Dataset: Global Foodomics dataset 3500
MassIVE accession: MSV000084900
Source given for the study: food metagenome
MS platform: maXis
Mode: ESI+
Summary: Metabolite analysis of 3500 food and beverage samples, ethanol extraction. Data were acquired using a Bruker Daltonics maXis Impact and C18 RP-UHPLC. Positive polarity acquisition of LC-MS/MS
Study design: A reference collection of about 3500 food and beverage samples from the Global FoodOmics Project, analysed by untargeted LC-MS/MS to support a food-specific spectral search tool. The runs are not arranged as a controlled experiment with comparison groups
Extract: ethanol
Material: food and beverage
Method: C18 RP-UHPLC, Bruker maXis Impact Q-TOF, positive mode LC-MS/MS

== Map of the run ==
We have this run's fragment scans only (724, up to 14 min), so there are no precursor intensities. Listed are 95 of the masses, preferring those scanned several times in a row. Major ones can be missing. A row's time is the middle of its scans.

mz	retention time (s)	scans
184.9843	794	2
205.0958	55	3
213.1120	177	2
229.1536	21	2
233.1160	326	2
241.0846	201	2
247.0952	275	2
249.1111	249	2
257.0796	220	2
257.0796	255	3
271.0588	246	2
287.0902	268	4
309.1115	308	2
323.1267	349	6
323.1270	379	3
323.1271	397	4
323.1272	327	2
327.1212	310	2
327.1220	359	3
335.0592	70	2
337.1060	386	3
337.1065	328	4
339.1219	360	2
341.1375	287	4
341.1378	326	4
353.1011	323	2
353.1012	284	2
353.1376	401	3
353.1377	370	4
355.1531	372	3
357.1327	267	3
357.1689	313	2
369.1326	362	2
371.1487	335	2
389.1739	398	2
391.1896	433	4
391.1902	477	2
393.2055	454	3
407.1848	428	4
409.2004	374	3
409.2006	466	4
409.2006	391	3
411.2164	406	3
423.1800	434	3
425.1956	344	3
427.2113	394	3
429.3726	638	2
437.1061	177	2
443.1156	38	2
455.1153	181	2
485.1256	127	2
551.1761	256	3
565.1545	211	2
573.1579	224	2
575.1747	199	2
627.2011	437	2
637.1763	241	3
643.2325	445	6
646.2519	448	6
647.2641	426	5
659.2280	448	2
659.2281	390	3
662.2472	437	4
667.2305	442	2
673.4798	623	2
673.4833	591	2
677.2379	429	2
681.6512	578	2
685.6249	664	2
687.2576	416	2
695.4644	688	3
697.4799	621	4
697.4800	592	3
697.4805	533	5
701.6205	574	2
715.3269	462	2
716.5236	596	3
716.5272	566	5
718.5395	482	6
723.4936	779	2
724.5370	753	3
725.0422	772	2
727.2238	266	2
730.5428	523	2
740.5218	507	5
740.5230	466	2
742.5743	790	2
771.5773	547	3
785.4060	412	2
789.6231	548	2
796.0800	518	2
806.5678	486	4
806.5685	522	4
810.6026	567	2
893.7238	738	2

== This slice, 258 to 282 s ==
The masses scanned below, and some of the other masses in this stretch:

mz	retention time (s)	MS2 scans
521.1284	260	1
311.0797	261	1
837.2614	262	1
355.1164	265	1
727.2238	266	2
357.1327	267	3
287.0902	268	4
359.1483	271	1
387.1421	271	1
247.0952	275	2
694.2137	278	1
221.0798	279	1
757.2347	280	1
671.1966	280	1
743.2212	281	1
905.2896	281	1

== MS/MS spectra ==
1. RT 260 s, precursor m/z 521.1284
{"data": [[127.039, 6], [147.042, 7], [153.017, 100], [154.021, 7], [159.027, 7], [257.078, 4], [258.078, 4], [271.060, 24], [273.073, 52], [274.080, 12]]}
Composition C24H25O13+; not identified further.
Fragment ions: m/z 127.039 C6H7O3+; m/z 147.042 C9H7O2+; m/z 153.017 C7H5O4+; m/z 159.027 C6H7O5+; m/z 271.060 C15H11O5+; m/z 273.073 C15H13O5+

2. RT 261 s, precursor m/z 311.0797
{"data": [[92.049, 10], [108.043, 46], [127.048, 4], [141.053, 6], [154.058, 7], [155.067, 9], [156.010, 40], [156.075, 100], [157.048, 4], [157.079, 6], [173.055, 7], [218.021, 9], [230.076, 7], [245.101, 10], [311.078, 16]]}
[M+H]+ of C12H14N4O4S, probably Sulfadimethoxine, COc1cc(NS(=O)(=O)c2ccc(N)cc2)nc(OC)n1.
Possible structures for C12H14N4O4S [M+H]+ (probability): Sulfadimethoxine, COc1cc(NS(=O)(=O)c2ccc(N)cc2)nc(OC)n1 0.79; sulphamoprine, COc1cc(OC)nc(NS(=O)(=O)c2ccc(N)cc2)n1 0.09; Sulfadoxine, COc1ncnc(NS(=O)(=O)c2ccc(N)cc2)c1OC 0.05; something else 0.07
Fragment ions: m/z 92.049 C6H6N+ (*c1ccc(N)cc1); m/z 108.043 C6H6NO+; m/z 141.053 C7H9O3+ (loss of C5H6N4OS); m/z 156.010 C6H6NO2S+ (*S(=O)(=O)c1ccc(N)cc1); m/z 156.075 C6H10N3O2+ (*Nc1cc(OC)nc(OC)n1); m/z 157.048 C7H9O4+ (loss of C5H6N4S); m/z 173.055 C6H9N2O4+ (loss of C6H6N2S); m/z 218.021 C6H8N3O4S+ (*S(=O)(=O)Nc1cc(OC)nc(OC)n1); m/z 245.101 C12H13N4O2+ (loss of H2O2S); m/z 311.078 C12H15N4O4S+ precursor

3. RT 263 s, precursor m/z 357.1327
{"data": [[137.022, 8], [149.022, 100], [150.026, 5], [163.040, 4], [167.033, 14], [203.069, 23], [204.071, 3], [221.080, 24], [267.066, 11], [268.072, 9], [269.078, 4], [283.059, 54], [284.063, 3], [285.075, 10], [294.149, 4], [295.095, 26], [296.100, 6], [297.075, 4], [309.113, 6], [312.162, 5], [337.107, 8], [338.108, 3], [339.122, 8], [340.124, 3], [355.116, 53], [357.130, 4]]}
C20H21O6+; most likely C20H20O6 as [M+H]+. No structure assigned.
Fragment ions: m/z 137.022 C7H5O3+; m/z 149.022 C8H5O3+; m/z 167.033 C8H7O4+ (loss of C12H14O2); m/z 203.069 C12H11O3+ (loss of C8H10O3); m/z 221.080 C12H13O4+ (loss of C8H8O2); m/z 269.078 C16H13O4+ (loss of C4H8O2); m/z 283.059 C16H11O5+ (loss of C4H10O); m/z 285.075 C16H13O5+ (loss of C4H8O); m/z 295.095 C18H15O4+ (loss of C2H6O2); m/z 339.122 C20H19O5+ (loss of H2O); m/z 357.130 C20H21O6+ precursor

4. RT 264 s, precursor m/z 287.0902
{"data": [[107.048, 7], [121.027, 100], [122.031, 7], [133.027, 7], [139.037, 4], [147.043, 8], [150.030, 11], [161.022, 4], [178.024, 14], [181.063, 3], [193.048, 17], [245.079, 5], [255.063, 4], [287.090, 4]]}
[M+H]+ of licochalcone B (C16H14O5); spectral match. COc1c(C=CC(=O)c2ccc(O)cc2)ccc(O)c1O A positional isomer or stereoisomer could give the same spectrum.
Fragment ions: m/z 107.048 C7H7O+ (loss of C9H8O4); m/z 121.027 C7H5O2+ (*C(=O)c1ccc(O)cc1); m/z 133.027 C8H5O2+ (loss of C8H10O3); m/z 139.037 C7H7O3+ (*c1ccc(O)c(O)c1OC); m/z 147.043 C9H7O2+ coumaroyl acylium; m/z 161.022 C9H5O3+ (loss of C7H10O2); m/z 181.063 C13H9O+ (loss of C3H6O4); m/z 193.048 C10H9O4+ (*C(=O)C=Cc1ccc(O)c(O)c1OC); m/z 245.079 C14H13O4+ (loss of C2H2O); m/z 255.063 C15H11O4+ (loss of CH4O); m/z 287.090 C16H15O5+ precursor

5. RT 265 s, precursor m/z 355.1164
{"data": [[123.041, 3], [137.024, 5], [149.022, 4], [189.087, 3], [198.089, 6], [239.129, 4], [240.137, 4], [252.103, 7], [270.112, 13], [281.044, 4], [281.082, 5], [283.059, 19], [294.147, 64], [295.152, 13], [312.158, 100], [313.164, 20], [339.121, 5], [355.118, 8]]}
Tentative composition C20H19O6+. A better scan would help confirm this. Much of the strong signal is not assigned to this ion.

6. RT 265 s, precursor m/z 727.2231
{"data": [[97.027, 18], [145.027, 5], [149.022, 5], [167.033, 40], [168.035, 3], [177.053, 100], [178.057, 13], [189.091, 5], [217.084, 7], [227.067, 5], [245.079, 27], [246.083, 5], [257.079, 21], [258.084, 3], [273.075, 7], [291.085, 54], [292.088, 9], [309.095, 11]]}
Composition C36H39O16+; not identified further.
Fragment ions: m/z 97.027 C5H5O2+; m/z 145.027 C9H5O2+; m/z 149.022 C8H5O3+; m/z 167.033 C8H7O4+; m/z 177.053 C10H9O3+; m/z 189.091 C12H13O2+; m/z 217.084 C13H13O3+; m/z 227.067 C14H11O3+; m/z 245.079 C14H13O4+; m/z 257.079 C15H13O4+; m/z 273.075 C15H13O5+; m/z 291.085 C15H15O6+; m/z 309.095 C15H17O7+

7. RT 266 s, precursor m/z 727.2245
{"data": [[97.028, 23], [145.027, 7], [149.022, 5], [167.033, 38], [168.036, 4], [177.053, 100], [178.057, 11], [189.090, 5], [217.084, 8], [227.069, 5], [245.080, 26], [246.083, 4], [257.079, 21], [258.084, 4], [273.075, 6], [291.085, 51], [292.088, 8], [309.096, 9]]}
Composition C36H39O16+; not identified further.
Fragment ions: m/z 97.028 C5H5O2+; m/z 145.027 C9H5O2+; m/z 149.022 C8H5O3+; m/z 167.033 C8H7O4+; m/z 177.053 C10H9O3+; m/z 189.090 C12H13O2+; m/z 217.084 C13H13O3+; m/z 227.069 C14H11O3+; m/z 245.080 C14H13O4+; m/z 257.079 C15H13O4+; m/z 273.075 C15H13O5+; m/z 291.085 C15H15O6+; m/z 309.096 C15H17O7+

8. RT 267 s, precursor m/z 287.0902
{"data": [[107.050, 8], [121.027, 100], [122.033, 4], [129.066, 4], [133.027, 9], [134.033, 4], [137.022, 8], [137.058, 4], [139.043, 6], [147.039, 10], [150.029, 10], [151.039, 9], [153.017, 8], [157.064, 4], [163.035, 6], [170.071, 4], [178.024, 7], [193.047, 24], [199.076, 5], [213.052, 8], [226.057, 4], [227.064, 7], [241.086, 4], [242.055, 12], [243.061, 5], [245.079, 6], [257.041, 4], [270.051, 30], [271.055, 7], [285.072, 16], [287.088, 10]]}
Formula C16H14O5, ion [M+H]+. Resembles licochalcone B (COc1c(C=CC(=O)c2ccc(O)cc2)ccc(O)c1O) but not peak for peak; possibly an isomer.
Fragment ions: m/z 121.027 C7H5O2+ (loss of C9H10O3); m/z 133.027 C8H5O2+ (loss of C8H10O3); m/z 151.039 C8H7O3+ (loss of C8H8O2); m/z 193.047 C10H9O4+ (loss of C6H6O); m/z 213.052 C13H9O3+ (loss of C3H6O2); m/z 241.086 C15H13O3+ (loss of CH2O2); m/z 245.079 C14H13O4+ (loss of C2H2O); m/z 287.088 C16H15O5+ precursor

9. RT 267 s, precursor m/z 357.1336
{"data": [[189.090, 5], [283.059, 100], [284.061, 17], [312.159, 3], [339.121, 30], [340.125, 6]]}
C20H21O6+; most likely C20H20O6 as [M+H]+. No structure assigned.
Fragment ions: m/z 189.090 C12H13O2+ (loss of C8H8O4); m/z 283.059 C16H11O5+ (loss of C4H10O); m/z 339.121 C20H19O5+ (loss of H2O)

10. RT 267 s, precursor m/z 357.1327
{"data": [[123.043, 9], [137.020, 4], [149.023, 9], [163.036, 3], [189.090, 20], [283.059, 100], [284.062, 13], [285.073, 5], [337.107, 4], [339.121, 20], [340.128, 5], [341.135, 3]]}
C20H21O6+; most likely C20H20O6 as [M+H]+. No structure assigned.
Fragment ions: m/z 123.043 C7H7O2+; m/z 149.023 C8H5O3+; m/z 189.090 C12H13O2+ (loss of C8H8O4); m/z 283.059 C16H11O5+ (loss of C4H10O); m/z 285.073 C16H13O5+ (loss of C4H8O); m/z 339.121 C20H19O5+ (loss of H2O)

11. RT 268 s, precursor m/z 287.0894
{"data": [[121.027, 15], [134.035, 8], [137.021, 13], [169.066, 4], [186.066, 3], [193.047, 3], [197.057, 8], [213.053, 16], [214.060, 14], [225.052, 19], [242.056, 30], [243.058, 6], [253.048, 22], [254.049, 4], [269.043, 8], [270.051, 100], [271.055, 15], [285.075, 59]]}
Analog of 3'-Methoxydaidzein (COc1cc(-c2coc3cc(O)ccc3c2=O)ccc1O); mass difference +2.0157, +H2. So [M+H]+ of C16H14O5. The link is tentative.
Fragment ions: m/z 137.021 C7H5O3+ (loss of C9H10O2); m/z 197.057 C13H9O2+ (loss of C3H6O3); m/z 213.053 C13H9O3+ (loss of C3H6O2); m/z 225.052 C14H9O3+ (loss of C2H6O2); m/z 253.048 C15H9O4+

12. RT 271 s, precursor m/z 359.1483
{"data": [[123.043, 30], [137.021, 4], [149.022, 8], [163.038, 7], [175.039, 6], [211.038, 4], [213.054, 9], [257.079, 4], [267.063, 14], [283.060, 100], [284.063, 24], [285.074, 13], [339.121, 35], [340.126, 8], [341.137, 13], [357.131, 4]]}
Tentative composition C20H23O6+. Much of the strong signal is not assigned to this ion.

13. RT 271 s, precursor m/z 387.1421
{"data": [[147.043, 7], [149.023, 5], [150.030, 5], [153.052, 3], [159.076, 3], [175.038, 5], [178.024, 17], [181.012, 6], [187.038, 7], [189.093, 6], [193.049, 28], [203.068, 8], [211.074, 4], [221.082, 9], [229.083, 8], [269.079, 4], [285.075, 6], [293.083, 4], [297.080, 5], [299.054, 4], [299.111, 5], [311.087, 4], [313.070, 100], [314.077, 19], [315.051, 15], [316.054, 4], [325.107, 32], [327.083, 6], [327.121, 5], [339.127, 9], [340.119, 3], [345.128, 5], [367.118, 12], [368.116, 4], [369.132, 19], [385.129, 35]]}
C21H23O7+; most likely C21H22O7 as [M+H]+. No structure assigned.
Possible structures for C21H22O7 [M+H]+ (probability): dodoviscin I, COc1c(-c2ccc(O)c(CCC(C)CO)c2)oc2cc(O)cc(O)c2c1=O 0.32; Wushanicaritin, COc1ccc(-c2oc3c(CCC(C)(C)O)c(O)cc(O)c3c(=O)c2O)cc1 0.13; Topazolin, COc1c(-c2ccc(O)cc2)oc2cc(O)c(CCC(C)(C)O)c(O)c2c1=O 0.04; something else 0.51
Fragment ions: m/z 147.043 C9H7O2+; m/z 149.023 C8H5O3+; m/z 175.038 C10H7O3+; m/z 181.012 C8H5O5+; m/z 187.038 C11H7O3+; m/z 193.049 C10H9O4+ (loss of C11H14O3); m/z 203.068 C12H11O3+ (loss of C9H12O4); m/z 211.074 C14H11O2+ (loss of C7H12O5); m/z 229.083 C14H13O3+ (loss of C7H10O4); m/z 285.075 C16H13O5+ (loss of C5H10O2); m/z 299.111 C14H19O7+ (loss of C7H4); m/z 311.087 C18H15O5+ (loss of C3H8O2); m/z 313.070 C17H13O6+ (loss of C4H10O); m/z 325.107 C19H17O5+ (loss of C2H6O2); m/z 327.083 C18H15O6+ (loss of C3H8O); m/z 327.121 C19H19O5+ (loss of C2H4O2); m/z 345.128 C19H21O6+ (loss of C2H2O); m/z 369.132 C21H21O6+ (loss of H2O)

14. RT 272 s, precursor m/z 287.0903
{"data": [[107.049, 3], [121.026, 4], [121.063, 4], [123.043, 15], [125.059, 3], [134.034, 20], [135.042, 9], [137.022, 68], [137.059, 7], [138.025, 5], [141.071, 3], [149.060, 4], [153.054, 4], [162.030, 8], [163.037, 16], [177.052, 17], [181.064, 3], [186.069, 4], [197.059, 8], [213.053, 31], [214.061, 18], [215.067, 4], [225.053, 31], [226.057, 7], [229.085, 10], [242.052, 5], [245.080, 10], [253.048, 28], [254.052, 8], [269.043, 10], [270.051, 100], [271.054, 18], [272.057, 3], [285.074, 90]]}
C16H15O5+; most likely C16H14O5 as [M+H]+. No structure assigned.
Fragment ions: m/z 123.043 C7H7O2+ (loss of C9H8O3); m/z 135.042 C8H7O2+ (loss of C8H8O3); m/z 137.022 C7H5O3+ (loss of C9H10O2); m/z 137.059 C8H9O2+ (loss of C8H6O3); m/z 153.054 C8H9O3+ (loss of C8H6O2); m/z 163.037 C9H7O3+ (loss of C7H8O2); m/z 177.052 C10H9O3+ (loss of C6H6O2); m/z 197.059 C13H9O2+ (loss of C3H6O3); m/z 213.053 C13H9O3+ (loss of C3H6O2); m/z 225.053 C14H9O3+ (loss of C2H6O2); m/z 229.085 C14H13O3+ (loss of C2H2O2); m/z 245.080 C14H13O4+ (loss of C2H2O); m/z 253.048 C15H9O4+

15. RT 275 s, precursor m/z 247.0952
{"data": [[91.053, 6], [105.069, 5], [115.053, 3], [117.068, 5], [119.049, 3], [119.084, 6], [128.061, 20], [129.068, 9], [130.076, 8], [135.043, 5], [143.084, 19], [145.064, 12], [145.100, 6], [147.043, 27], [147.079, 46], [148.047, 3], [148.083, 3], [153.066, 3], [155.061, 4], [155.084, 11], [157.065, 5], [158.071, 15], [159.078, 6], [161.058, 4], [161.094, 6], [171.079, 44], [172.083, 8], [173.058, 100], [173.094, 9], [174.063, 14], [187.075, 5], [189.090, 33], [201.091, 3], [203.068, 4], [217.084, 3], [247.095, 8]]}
Composition C14H15O4+; not identified further.
Fragment ions: m/z 91.053 C7H7+ (loss of C7H8O4); m/z 105.069 C8H9+ (loss of C6H6O4); m/z 117.068 C9H9+ (loss of C5H6O4); m/z 119.084 C9H11+ (loss of C5H4O4); m/z 129.068 C10H9+ (loss of C4H6O4); m/z 135.043 C8H7O2+ (loss of C6H8O2); m/z 143.084 C11H11+ (loss of C3H4O4); m/z 145.064 C10H9O+ (loss of C4H6O3); m/z 145.100 C11H13+ (loss of C3H2O4); m/z 147.043 C9H7O2+ (loss of C5H8O2); m/z 147.079 C10H11O+ (loss of C4H4O3); m/z 155.084 C12H11+ (loss of C2H4O4); m/z 157.065 C11H9O+ (loss of C3H6O3); m/z 159.078 C11H11O+ (loss of C3H4O3); m/z 161.094 C11H13O+ (loss of C3H2O3); m/z 171.079 C12H11O+ (loss of C2H4O3); m/z 173.058 C11H9O2+ (loss of C3H6O2); m/z 173.094 C12H13O+ (loss of C2H2O3); m/z 187.075 C12H11O2+ (loss of C2H4O2); m/z 189.090 C12H13O2+ (loss of C2H2O2); m/z 247.095 C14H15O4+ precursor

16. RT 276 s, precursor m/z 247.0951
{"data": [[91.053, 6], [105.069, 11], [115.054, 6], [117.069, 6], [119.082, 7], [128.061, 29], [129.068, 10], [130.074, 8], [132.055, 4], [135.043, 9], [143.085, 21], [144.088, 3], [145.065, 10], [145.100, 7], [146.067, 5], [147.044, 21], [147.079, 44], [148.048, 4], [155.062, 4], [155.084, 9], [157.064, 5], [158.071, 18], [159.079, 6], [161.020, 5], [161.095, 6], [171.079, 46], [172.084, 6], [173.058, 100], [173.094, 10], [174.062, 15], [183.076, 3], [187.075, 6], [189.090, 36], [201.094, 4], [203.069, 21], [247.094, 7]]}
Composition C14H15O4+; not identified further.
Fragment ions: m/z 91.053 C7H7+ (loss of C7H8O4); m/z 105.069 C8H9+ (loss of C6H6O4); m/z 115.054 C9H7+ (loss of C5H8O4); m/z 117.069 C9H9+ (loss of C5H6O4); m/z 129.068 C10H9+ (loss of C4H6O4); m/z 135.043 C8H7O2+ (loss of C6H8O2); m/z 143.085 C11H11+ (loss of C3H4O4); m/z 145.065 C10H9O+ (loss of C4H6O3); m/z 145.100 C11H13+ (loss of C3H2O4); m/z 147.044 C9H7O2+ (loss of C5H8O2); m/z 147.079 C10H11O+ (loss of C4H4O3); m/z 155.084 C12H11+ (loss of C2H4O4); m/z 157.064 C11H9O+ (loss of C3H6O3); m/z 159.079 C11H11O+ (loss of C3H4O3); m/z 161.095 C11H13O+ (loss of C3H2O3); m/z 171.079 C12H11O+ (loss of C2H4O3); m/z 173.058 C11H9O2+ (loss of C3H6O2); m/z 173.094 C12H13O+ (loss of C2H2O3); m/z 187.075 C12H11O2+ (loss of C2H4O2); m/z 189.090 C12H13O2+ (loss of C2H2O2); m/z 203.069 C12H11O3+ (loss of C2H4O); m/z 247.094 C14H15O4+ precursor

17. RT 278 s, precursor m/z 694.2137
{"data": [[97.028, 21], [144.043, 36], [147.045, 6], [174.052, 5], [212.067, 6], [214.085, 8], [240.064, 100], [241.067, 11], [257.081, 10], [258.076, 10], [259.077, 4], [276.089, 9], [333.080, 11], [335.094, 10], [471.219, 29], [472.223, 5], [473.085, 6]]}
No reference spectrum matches. Candidate ion formulas, none certain: C35H36NO14+, score 0.11.

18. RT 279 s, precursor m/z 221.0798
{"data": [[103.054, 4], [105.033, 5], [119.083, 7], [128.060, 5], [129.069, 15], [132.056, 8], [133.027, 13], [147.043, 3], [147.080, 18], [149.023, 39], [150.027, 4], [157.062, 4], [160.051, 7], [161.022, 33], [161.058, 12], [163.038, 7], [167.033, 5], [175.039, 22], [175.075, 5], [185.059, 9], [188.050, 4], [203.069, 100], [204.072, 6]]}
C12H13O4+; most likely C12H12O4 as [M+H]+. No structure assigned.
Possible structures for C12H12O4 [M+H]+ (probability): Tubasaure, CC1(C)C=Cc2c(ccc(C(=O)O)c2O)O1 0.08; C=C(C)C1Cc2c(ccc(C(=O)O)c2O)O1 0.08; something else 0.84
Fragment ions: m/z 105.033 C7H5O+ (loss of C5H8O3); m/z 129.069 C10H9+ (loss of C2H4O4); m/z 133.027 C8H5O2+ (loss of C4H8O2); m/z 147.080 C10H11O+ (loss of C2H2O3); m/z 149.023 C8H5O3+ (loss of C4H8O); m/z 161.022 C9H5O3+ (loss of C3H8O); m/z 161.058 C10H9O2+ (loss of C2H4O2); m/z 163.038 C9H7O3+ (loss of C3H6O); m/z 167.033 C8H7O4+ (loss of C4H6); m/z 175.039 C10H7O3+ (loss of C2H6O); m/z 175.075 C11H11O2+ (loss of CH2O2); m/z 185.059 C12H9O2+ (loss of 2 H2O); m/z 203.069 C12H11O3+ (loss of H2O)

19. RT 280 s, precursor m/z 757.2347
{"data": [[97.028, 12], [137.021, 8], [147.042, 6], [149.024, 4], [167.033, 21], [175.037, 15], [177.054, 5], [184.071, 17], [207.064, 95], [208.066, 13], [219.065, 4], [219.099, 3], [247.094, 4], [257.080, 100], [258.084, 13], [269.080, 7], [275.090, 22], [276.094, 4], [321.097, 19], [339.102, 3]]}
Composition C37H41O17+; not identified further.
Fragment ions: m/z 97.028 C5H5O2+; m/z 137.021 C7H5O3+; m/z 147.042 C9H7O2+; m/z 167.033 C8H7O4+; m/z 175.037 C10H7O3+; m/z 177.054 C10H9O3+; m/z 207.064 C11H11O4+; m/z 257.080 C15H13O4+; m/z 269.080 C16H13O4+; m/z 275.090 C15H15O5+; m/z 321.097 C16H17O7+

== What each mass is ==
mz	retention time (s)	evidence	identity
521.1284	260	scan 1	C24H25O13+
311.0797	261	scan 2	likely Sulfadimethoxine, C12H14N4O4S [M+H]+, often an added standard
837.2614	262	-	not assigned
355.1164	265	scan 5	tentatively C20H19O6+ (the spectrum may be mixed)
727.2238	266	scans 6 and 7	C36H39O16+
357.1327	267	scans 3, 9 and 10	probably C20H20O6 [M+H]+
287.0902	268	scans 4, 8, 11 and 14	putatively licochalcone B, C16H14O5 [M+H]+
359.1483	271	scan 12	tentatively C20H23O6+ (the spectrum may be mixed)
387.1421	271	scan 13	probably C21H22O7 [M+H]+
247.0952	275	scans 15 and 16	C14H15O4+
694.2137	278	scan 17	not assigned
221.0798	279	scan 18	probably C12H12O4 [M+H]+
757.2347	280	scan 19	C37H41O17+
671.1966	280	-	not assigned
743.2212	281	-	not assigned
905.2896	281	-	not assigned